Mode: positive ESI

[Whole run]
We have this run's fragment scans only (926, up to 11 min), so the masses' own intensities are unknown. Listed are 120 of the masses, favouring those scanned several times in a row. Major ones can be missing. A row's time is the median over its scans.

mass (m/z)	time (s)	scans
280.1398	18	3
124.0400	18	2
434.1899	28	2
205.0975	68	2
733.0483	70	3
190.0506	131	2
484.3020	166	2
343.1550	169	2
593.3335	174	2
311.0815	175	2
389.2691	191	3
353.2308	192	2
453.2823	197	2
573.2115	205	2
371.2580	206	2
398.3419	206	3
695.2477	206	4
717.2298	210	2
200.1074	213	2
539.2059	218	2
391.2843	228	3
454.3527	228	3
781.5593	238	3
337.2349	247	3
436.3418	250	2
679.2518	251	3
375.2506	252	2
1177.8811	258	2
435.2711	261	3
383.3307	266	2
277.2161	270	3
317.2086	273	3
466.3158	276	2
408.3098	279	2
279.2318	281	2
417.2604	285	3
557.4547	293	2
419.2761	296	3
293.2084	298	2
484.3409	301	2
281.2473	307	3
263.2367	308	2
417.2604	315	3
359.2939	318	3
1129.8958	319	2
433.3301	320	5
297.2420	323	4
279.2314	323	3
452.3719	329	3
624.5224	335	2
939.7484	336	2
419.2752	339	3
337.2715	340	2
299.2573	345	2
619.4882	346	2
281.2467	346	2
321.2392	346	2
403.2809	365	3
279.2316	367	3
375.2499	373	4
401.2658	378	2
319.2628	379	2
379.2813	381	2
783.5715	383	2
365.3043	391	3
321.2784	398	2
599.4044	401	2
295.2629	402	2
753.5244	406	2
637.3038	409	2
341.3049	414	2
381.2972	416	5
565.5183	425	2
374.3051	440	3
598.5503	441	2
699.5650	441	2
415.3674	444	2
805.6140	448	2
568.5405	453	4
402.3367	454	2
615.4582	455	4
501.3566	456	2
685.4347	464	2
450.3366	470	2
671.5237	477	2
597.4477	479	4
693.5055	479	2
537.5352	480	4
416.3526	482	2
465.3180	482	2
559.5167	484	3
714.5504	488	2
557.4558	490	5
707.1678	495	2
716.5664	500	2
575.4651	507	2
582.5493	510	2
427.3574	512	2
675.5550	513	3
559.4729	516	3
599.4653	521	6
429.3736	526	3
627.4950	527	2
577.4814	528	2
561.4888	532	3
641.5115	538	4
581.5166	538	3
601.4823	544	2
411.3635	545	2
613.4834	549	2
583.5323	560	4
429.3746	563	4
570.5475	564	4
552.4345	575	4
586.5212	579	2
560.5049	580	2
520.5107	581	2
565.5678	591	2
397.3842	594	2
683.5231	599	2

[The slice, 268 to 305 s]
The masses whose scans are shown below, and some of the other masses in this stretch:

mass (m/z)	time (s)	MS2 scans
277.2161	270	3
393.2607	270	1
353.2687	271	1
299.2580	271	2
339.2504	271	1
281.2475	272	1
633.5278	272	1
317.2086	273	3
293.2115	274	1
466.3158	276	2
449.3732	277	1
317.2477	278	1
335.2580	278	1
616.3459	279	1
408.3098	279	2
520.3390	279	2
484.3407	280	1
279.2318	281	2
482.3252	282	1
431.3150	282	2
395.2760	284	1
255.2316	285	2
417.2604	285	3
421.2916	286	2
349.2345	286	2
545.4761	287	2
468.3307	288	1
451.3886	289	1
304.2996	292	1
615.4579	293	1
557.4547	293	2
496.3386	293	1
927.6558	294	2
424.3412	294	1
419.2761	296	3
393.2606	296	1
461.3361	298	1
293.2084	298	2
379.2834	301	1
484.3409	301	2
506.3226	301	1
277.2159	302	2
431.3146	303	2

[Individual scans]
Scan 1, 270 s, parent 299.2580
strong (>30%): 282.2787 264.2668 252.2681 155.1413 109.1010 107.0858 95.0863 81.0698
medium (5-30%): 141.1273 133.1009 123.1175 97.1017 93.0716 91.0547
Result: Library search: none. Formula: undetermined. Fragments with one fitting formula: 123.1175 C9H15+, 97.1017 C7H13+, 95.0863 C7H11+, 91.0547 C7H7+, 81.0698 C6H9+. Often a marker: 91.0547 (benzyl or tropylium); isomers are possible.

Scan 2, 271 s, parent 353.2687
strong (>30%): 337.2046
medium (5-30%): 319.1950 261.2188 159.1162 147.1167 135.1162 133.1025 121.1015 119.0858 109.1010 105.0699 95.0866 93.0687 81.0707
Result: Composition C21H37O4+; not identified further. (p = 1.00).
Assigned peaks:
- 159.1162 C12H15+
- 147.1167 C11H15+
- 133.1025 C10H13+
- 119.0858 C9H11+
- 109.1010 C8H13+
- 105.0699 C8H9+
- 95.0866 C7H11+
- 81.0707 C6H9+

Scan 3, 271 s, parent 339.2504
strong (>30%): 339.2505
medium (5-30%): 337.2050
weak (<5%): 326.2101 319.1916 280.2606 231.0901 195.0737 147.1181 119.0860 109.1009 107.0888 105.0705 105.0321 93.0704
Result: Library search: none. Formula: undetermined. Fragments with one fitting formula: 147.1181 C11H15+, 119.0860 C9H11+, 105.0705 C8H9+, 93.0704 C7H9+.

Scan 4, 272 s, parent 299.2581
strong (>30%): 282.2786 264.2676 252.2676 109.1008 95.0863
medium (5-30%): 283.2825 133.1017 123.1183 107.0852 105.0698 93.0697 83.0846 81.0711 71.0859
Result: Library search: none. Formula: undetermined. Fragments with one fitting formula: 123.1183 C9H15+, 95.0863 C7H11+, 83.0846 C6H11+, 81.0711 C6H9+, 71.0859 C5H11+.

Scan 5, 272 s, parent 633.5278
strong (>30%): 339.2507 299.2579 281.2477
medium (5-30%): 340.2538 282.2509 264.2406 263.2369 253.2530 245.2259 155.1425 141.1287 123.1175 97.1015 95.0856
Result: Ion formula probably C36H73O8+. (p = 0.82).
Assigned peaks:
- 299.2579 C18H35O3+
- 281.2477 C18H33O2+
- 263.2369 C18H31O+
- 253.2530 C17H33O+
- 245.2259 C18H29+
- 155.1425 C10H19O+
- 141.1287 C9H17O+
- 123.1175 C9H15+
- 97.1015 C7H13+
- 95.0856 C7H11+

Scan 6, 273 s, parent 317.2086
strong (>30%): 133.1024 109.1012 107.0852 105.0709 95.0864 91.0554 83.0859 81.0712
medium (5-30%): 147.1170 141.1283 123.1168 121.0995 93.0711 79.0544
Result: Ion formula probably C20H29O3+. (p = 0.66).
Assigned peaks:
- 147.1170 C11H15+
- 141.1283 C9H17O+
- 133.1024 C10H13+
- 123.1168 C9H15+
- 109.1012 C8H13+
- 107.0852 C8H11+
- 105.0709 C8H9+
- 95.0864 C7H11+
- 93.0711 C7H9+
- 91.0554 C7H7+
- 83.0859 C6H11+
- 81.0712 C6H9+
- 79.0544 C6H7+

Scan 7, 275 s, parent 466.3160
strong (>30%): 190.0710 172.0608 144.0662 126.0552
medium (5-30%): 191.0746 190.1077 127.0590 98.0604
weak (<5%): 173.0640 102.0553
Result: Level 4: C26H43NO6 | [M+H]+.
Assigned peaks:
- 190.1077 C8H16NO4+
- 190.0710 C7H12NO5+
- 172.0608 C7H10NO4+
- 144.0662 C6H10NO3+
- 126.0552 C6H8NO2+
- 102.0553 C4H8NO2+
- 98.0604 C5H8NO+

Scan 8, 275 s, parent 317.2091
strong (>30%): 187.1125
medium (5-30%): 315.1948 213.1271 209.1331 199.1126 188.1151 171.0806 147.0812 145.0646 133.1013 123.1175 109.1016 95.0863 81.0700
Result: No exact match. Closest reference: 1,4a-dimethyl-9-oxo-7-propan-2-yl-3,4,10,10a-tetrahydro-2H-phenanthrene-1-carboxylic acid, CC(C)c1ccc2c(c1)C(=O)CC1C(C)(C(=O)O)CCCC21C ([M+H]+ 315.1955), shifted by +2.0157 (+H2). Ion C20H29O3+, neutral C20H28O3. The link is tentative.
Assigned peaks:
- 213.1271 C15H17O+
- 199.1126 C14H15O+
- 187.1125 C13H15O+
- 171.0806 C12H11O+
- 147.0812 C10H11O+
- 145.0646 C10H9O+
- 133.1013 C10H13+
- 109.1016 C8H13+
- 95.0863 C7H11+
- 81.0700 C6H9+

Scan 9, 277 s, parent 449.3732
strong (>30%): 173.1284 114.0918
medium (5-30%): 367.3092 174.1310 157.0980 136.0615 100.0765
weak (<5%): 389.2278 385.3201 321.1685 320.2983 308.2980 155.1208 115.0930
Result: Ion formula probably C27H49N2O3+. (p = 0.54).
Assigned peaks:
- 308.2980 C20H38NO+
- 173.1284 C8H17N2O2+
- 157.0980 C7H13N2O2+
- 114.0918 C6H12NO+
- 100.0765 C5H10NO+

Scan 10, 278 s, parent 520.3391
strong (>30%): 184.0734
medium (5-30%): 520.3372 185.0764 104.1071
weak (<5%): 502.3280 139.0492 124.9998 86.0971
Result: LPC 18:2, C26H50NO7P, [M+H]+; lysophosphatidylcholine by its class-specific fragments.
Assigned peaks:
- 520.3372 C26H51NO7P+ (precursor)
- 502.3280 C26H49NO6P+ (H2O lost)
- 184.0734 C5H15NO4P+
- 124.9998 C2H6O4P+
- 104.1071 C5H14NO+

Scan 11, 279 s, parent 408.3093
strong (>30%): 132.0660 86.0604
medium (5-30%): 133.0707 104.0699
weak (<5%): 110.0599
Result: Likely formula C24H41NO4 ([M+H]+, ion C24H42NO4+). (p = 0.77).
Assigned peaks:
- 132.0660 C5H10NO3+
- 110.0599 C6H8NO+
- 104.0699 C4H10NO2+
- 86.0604 C4H8NO+

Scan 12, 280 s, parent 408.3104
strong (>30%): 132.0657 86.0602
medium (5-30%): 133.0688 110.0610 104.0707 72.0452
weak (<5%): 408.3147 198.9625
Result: Likely formula C24H41NO4 ([M+H]+, ion C24H42NO4+). (p = 0.76).
Assigned peaks:
- 408.3147 C24H42NO4+ (precursor)
- 132.0657 C5H10NO3+
- 110.0610 C6H8NO+
- 104.0707 C4H10NO2+
- 86.0602 C4H8NO+
- 72.0452 C3H6NO+

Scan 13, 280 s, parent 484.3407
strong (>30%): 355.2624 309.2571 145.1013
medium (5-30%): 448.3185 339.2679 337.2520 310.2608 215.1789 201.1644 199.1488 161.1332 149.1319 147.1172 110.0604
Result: Likely formula C30H45NO4 ([M+H]+, ion C30H46NO4+). (p = 0.87). Likely class: Steroids and steroid derivatives. This scan alone may not settle the call.
Candidates for C30H45NO4 [M+H]+, with the chance of each:
- CC(CCC(=O)Nc1ccccc1O)C1CCC2C3CCC4CC(O)CCC4(C)C3CC(O)C12C (in silico), p=11%
- something else, p=89%
Assigned peaks:
- 355.2624 C24H35O2+
- 339.2679 C24H35O+
- 337.2520 C24H33O+
- 309.2571 C23H33+
- 215.1789 C16H23+
- 201.1644 C15H21+
- 199.1488 C15H19+
- 161.1332 C12H17+
- 149.1319 C11H17+
- 147.1172 C11H15+
- 145.1013 C11H13+
- 110.0604 C6H8NO+

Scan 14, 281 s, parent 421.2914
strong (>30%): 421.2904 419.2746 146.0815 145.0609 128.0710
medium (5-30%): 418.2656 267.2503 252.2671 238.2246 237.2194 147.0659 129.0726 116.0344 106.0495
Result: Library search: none. Tentative formulas, best first: C20H41N2O7+ 0.42. Fragments with one fitting formula: 146.0815 C6H12NO3+, 116.0344 C4H6NO3+, 106.0495 C3H8NO3+.

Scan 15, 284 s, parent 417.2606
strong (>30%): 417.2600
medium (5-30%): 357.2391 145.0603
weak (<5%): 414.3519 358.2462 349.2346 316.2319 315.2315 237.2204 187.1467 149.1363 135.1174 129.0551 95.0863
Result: Ion formula probably C23H38NaO5+. (p = 0.79).
Assigned peaks:
- 417.2600 C23H38NaO5+ (precursor)
- 357.2391 C21H34NaO3+ (C2H4O2 lost)
- 349.2346 C19H34NaO4+ (C4H4O lost)
- 129.0551 C6H9O3+
- 95.0863 C7H11+

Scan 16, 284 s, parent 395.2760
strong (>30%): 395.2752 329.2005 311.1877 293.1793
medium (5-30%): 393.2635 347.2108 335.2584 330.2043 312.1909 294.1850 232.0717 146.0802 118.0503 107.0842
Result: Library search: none. Formula: undetermined. Mass differences fit C2H4O2 to 335.2584. Fragments with one fitting formula: 118.0503 C4H8NO3+.

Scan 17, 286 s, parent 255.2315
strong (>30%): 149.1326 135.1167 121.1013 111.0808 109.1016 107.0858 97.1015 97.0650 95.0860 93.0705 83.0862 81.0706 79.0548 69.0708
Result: Composition C16H31O2+; not identified further. (p = 1.00). Likely class: Fatty Acyls.
Assigned peaks:
- 111.0808 C7H11O+
- 109.1016 C8H13+
- 107.0858 C8H11+
- 97.1015 C7H13+
- 97.0650 C6H9O+
- 95.0860 C7H11+
- 93.0705 C7H9+
- 83.0862 C6H11+
- 81.0706 C6H9+
- 79.0548 C6H7+
- 69.0708 C5H9+

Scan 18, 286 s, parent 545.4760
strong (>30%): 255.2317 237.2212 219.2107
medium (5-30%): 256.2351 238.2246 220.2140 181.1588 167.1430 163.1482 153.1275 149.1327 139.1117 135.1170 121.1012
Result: Composition C32H65O6+; not identified further. (p = 0.99). Likely class: Fatty Acyls.
Assigned peaks:
- 255.2317 C16H31O2+
- 237.2212 C16H29O+
- 219.2107 C16H27+
- 181.1588 C12H21O+
- 167.1430 C11H19O+
- 163.1482 C12H19+
- 153.1275 C10H17O+
- 149.1327 C11H17+
- 139.1117 C9H15O+

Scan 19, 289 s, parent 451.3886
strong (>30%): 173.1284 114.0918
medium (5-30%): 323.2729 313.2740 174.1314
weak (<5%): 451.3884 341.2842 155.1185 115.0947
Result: Ion formula probably C27H51N2O3+. (p = 0.79).
Assigned peaks:
- 451.3884 C27H51N2O3+ (precursor)
- 313.2740 C19H37O3+
- 173.1284 C8H17N2O2+
- 114.0918 C6H12NO+

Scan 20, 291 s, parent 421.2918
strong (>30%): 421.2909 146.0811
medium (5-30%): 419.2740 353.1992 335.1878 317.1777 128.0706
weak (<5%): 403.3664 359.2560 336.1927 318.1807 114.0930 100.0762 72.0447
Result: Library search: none. Formula: undetermined. Fragments with one fitting formula: 146.0811 C6H12NO3+, 72.0447 C3H6NO+.

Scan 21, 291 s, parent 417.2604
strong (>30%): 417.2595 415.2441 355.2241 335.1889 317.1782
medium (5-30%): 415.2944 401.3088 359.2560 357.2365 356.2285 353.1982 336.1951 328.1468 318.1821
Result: Ion formula probably C23H38NaO5+. This scan alone may not settle the call.

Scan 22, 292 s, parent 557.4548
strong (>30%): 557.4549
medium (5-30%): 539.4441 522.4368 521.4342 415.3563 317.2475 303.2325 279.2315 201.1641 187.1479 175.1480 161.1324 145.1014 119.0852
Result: Ion formula probably C36H61O4+. This scan alone may not settle the call. (p = 0.79).
Assigned peaks:
- 557.4549 C36H61O4+ (precursor)
- 539.4441 C36H59O3+ (H2O lost)
- 521.4342 C36H57O2+ (2 H2O lost)
- 415.3563 C28H47O2+
- 317.2475 C21H33O2+
- 303.2325 C20H31O2+
- 279.2315 C18H31O2+
- 201.1641 C15H21+
- 187.1479 C14H19+
- 175.1480 C13H19+
- 161.1324 C12H17+
- 145.1014 C11H13+
- 119.0852 C9H11+

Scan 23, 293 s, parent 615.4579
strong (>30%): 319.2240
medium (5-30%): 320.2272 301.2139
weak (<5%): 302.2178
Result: Composition C36H64NaO6+; not identified further. (p = 0.96). Likely class: Fatty Acyls.
Assigned peaks:
- 319.2240 C18H32NaO3+
- 301.2139 C18H30NaO2+

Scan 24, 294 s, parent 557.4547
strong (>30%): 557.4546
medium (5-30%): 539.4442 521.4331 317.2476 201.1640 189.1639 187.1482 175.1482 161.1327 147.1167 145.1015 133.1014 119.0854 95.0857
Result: Ion formula probably C36H61O4+. (p = 0.81).
Assigned peaks:
- 557.4546 C36H61O4+ (precursor)
- 539.4442 C36H59O3+ (H2O lost)
- 521.4331 C36H57O2+ (2 H2O lost)
- 317.2476 C21H33O2+
- 201.1640 C15H21+
- 189.1639 C14H21+
- 187.1482 C14H19+
- 175.1482 C13H19+
- 161.1327 C12H17+
- 147.1167 C11H15+
- 145.1015 C11H13+
- 133.1014 C10H13+
- 119.0854 C9H11+
- 95.0857 C7H11+

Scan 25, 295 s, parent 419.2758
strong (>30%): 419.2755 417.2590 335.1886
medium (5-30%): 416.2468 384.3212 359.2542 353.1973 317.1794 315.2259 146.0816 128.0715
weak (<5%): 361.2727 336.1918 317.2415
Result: Composition C23H40NaO5+; not identified further. This scan alone may not settle the call.

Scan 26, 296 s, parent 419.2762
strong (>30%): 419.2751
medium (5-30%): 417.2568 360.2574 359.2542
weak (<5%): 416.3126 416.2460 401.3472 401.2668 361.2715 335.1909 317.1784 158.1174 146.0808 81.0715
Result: Likely formula C23H40O5 ([M+Na]+, ion C23H40NaO5+). This scan alone may not settle the call. (p = 0.91).
Candidates for C23H40O5 [M+Na]+, with the chance of each:
- CCCCCC=CCC=CCCCCCCCC(=O)C(O)C(O)COC(C)=O, p=4%
- C=CCCCCCCCC(OC(C)=O)C1CC(OC(C)=O)C(CCCCC)O1, p=3%
- CC(=O)OCC(O)CC(=O)CCCCCCCC=CCC=CCCCCCO (in silico), p=3%
- something else, p=90%
Assigned peaks:
- 419.2751 C23H40NaO5+ (precursor)
- 401.2668 C23H38NaO4+ (H2O lost)
- 361.2715 C21H38NaO3+ (C2H2O2 lost)
- 359.2542 C21H36NaO3+ (C2H4O2 lost)

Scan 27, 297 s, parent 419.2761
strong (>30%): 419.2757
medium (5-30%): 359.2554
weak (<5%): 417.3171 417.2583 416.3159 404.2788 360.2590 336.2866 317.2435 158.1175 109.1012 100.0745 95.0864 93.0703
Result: Ion formula probably C23H40NaO5+. (p = 0.53).
Assigned peaks:
- 419.2757 C23H40NaO5+ (precursor)
- 359.2554 C21H36NaO3+ (C2H4O2 lost)
- 317.2435 C19H34NaO2+
- 109.1012 C8H13+
- 95.0864 C7H11+
- 93.0703 C7H9+

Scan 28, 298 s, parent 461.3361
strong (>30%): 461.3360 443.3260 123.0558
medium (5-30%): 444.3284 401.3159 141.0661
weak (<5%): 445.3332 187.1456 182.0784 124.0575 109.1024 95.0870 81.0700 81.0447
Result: Composition C27H45N2O4+; not identified further. (p = 0.99).
Assigned peaks:
- 461.3360 C27H45N2O4+ (precursor)
- 443.3260 C27H43N2O3+ (H2O lost)
- 401.3159 C25H41N2O2+ (C2H4O2 lost)
- 187.1456 C9H19N2O2+
- 141.0661 C6H9N2O2+
- 123.0558 C6H7N2O+
- 109.1024 C8H13+
- 95.0870 C7H11+
- 81.0700 C6H9+
- 81.0447 C4H5N2+

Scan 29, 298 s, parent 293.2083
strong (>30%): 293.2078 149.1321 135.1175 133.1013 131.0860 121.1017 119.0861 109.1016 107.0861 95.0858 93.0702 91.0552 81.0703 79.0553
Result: Composition C18H29O3+; not identified further. (p = 1.00).
Assigned peaks:
- 149.1321 C11H17+
- 133.1013 C10H13+
- 131.0860 C10H11+
- 119.0861 C9H11+
- 109.1016 C8H13+
- 107.0861 C8H11+
- 95.0858 C7H11+
- 93.0702 C7H9+
- 91.0552 C7H7+
- 81.0703 C6H9+
- 79.0553 C6H7+

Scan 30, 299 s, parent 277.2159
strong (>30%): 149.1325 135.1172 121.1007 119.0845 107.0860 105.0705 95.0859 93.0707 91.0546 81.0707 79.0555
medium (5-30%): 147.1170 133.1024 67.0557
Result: Composition C18H29O2+; not identified further. (p = 1.00).
Assigned peaks:
- 149.1325 C11H17+
- 147.1170 C11H15+
- 133.1024 C10H13+
- 119.0845 C9H11+
- 107.0860 C8H11+
- 105.0705 C8H9+
- 95.0859 C7H11+
- 93.0707 C7H9+
- 91.0546 C7H7+
- 81.0707 C6H9+
- 79.0555 C6H7+
- 67.0557 C5H7+

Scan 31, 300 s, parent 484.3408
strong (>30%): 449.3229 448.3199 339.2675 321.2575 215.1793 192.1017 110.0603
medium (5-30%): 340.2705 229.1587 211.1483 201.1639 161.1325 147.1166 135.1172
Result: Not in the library, but it fragments like Phe-DCA (CC(CCC(=O)NC(Cc1ccccc1)C(=O)O)C1CCC2C3CCC4CC(O)CCC4(C)C3CC(O)C12C) offset by -56.0262 = -C3H4O. Ion C30H46NO4+, neutral C30H45NO4. The link is tentative.
Assigned peaks:
- 448.3199 C30H42NO2+ (2 H2O lost)
- 339.2675 C24H35O+
- 321.2575 C24H33+
- 229.1587 C16H21O+
- 215.1793 C16H23+
- 211.1483 C16H19+
- 201.1639 C15H21+
- 192.1017 C11H14NO2+
- 161.1325 C12H17+
- 147.1166 C11H15+
- 110.0603 C6H8NO+

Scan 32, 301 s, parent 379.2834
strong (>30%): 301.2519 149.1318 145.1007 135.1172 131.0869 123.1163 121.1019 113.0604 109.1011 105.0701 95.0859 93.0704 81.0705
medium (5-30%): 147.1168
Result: Likely formula C23H38O4 ([M+H]+, ion C23H39O4+). (p = 0.82).
Candidates for C23H38O4 [M+H]+, with the chance of each:
- Persenone A, CCCCCC=CCC=CCCCCCC=CC(=O)CC(O)COC(C)=O, p=18%
- something else, p=82%
Assigned peaks:
- 301.2519 C21H33O+ (C2H6O3 lost)
- 149.1318 C11H17+
- 147.1168 C11H15+
- 145.1007 C11H13+
- 131.0869 C10H11+
- 123.1163 C9H15+
- 113.0604 C6H9O2+
- 109.1011 C8H13+
- 105.0701 C8H9+
- 95.0859 C7H11+
- 93.0704 C7H9+
- 81.0705 C6H9+

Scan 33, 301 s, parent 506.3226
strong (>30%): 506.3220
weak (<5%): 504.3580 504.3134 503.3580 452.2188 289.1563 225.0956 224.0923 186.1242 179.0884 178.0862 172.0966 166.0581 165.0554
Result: Likely formula C30H45NO4 ([M+Na]+, ion C30H45NNaO4+). (p = 0.92). Likely class: Steroids and steroid derivatives. This ion alone may not settle the call.
Assigned peaks:
- 506.3220 C30H45NNaO4+ (precursor)
- 289.1563 C19H22NaO+
- 224.0923 C11H14NO4+
- 178.0862 C10H12NO2+
- 172.0966 C8H14NO3+
- 165.0554 C9H9O3+

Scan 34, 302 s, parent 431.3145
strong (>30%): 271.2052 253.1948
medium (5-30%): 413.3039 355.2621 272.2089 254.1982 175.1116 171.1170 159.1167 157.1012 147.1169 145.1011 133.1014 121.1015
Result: Likely formula C27H42O4 ([M+H]+, ion C27H43O4+). (p = 0.99). Likely class: Steroids and steroid derivatives.
Assigned peaks:
- 413.3039 C27H41O3+ (H2O lost)
- 355.2621 C24H35O2+ (C3H8O2 lost)
- 271.2052 C19H27O+
- 253.1948 C19H25+
- 175.1116 C12H15O+
- 171.1170 C13H15+
- 159.1167 C12H15+
- 157.1012 C12H13+
- 147.1169 C11H15+
- 145.1011 C11H13+
- 133.1014 C10H13+

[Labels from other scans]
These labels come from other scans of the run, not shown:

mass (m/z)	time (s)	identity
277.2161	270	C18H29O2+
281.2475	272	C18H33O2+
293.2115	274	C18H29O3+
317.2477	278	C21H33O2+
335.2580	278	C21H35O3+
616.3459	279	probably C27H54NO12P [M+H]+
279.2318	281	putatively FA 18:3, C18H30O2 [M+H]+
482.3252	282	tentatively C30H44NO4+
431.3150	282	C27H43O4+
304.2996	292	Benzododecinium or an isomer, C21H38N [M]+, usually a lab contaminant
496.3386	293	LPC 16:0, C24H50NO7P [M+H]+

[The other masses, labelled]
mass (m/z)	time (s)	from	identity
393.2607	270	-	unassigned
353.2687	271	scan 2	C21H37O4+
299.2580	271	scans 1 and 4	unassigned
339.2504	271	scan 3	unassigned
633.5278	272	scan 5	tentatively C36H73O8+
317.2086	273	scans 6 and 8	probably C20H28O3 [M+H]+
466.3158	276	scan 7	probably C26H43NO6 [M+H]+
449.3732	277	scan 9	tentatively C27H49N2O3+
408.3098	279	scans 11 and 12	probably C24H41NO4 [M+H]+
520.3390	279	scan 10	LPC 18:2, C26H50NO7P [M+H]+
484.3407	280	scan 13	probably C30H45NO4 [M+H]+
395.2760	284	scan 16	unassigned
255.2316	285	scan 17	C16H31O2+
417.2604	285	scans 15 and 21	tentatively C23H38NaO5+
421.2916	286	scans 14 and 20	unassigned
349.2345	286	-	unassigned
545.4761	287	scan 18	C32H65O6+
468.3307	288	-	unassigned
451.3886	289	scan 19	tentatively C27H51N2O3+
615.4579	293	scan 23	C36H64NaO6+
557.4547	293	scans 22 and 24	tentatively C36H61O4+
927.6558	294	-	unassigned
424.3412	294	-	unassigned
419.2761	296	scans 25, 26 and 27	probably C23H40O5 [M+Na]+
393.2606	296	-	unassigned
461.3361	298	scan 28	C27H45N2O4+
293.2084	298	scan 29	C18H29O3+
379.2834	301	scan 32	probably C23H38O4 [M+H]+
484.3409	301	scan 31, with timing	probably [M+H]+ of the molecule that gives 506.3226 (C30H45NO4)
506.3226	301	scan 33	probably C30H45NO4 [M+Na]+
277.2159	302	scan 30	C18H29O2+
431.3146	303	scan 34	probably C27H42O4 [M+H]+

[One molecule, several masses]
- At 301 s, 2 masses probably come from one molecule, C30H45NO4: 506.3226 [M+Na]+ and 484.3409 [M+H]+.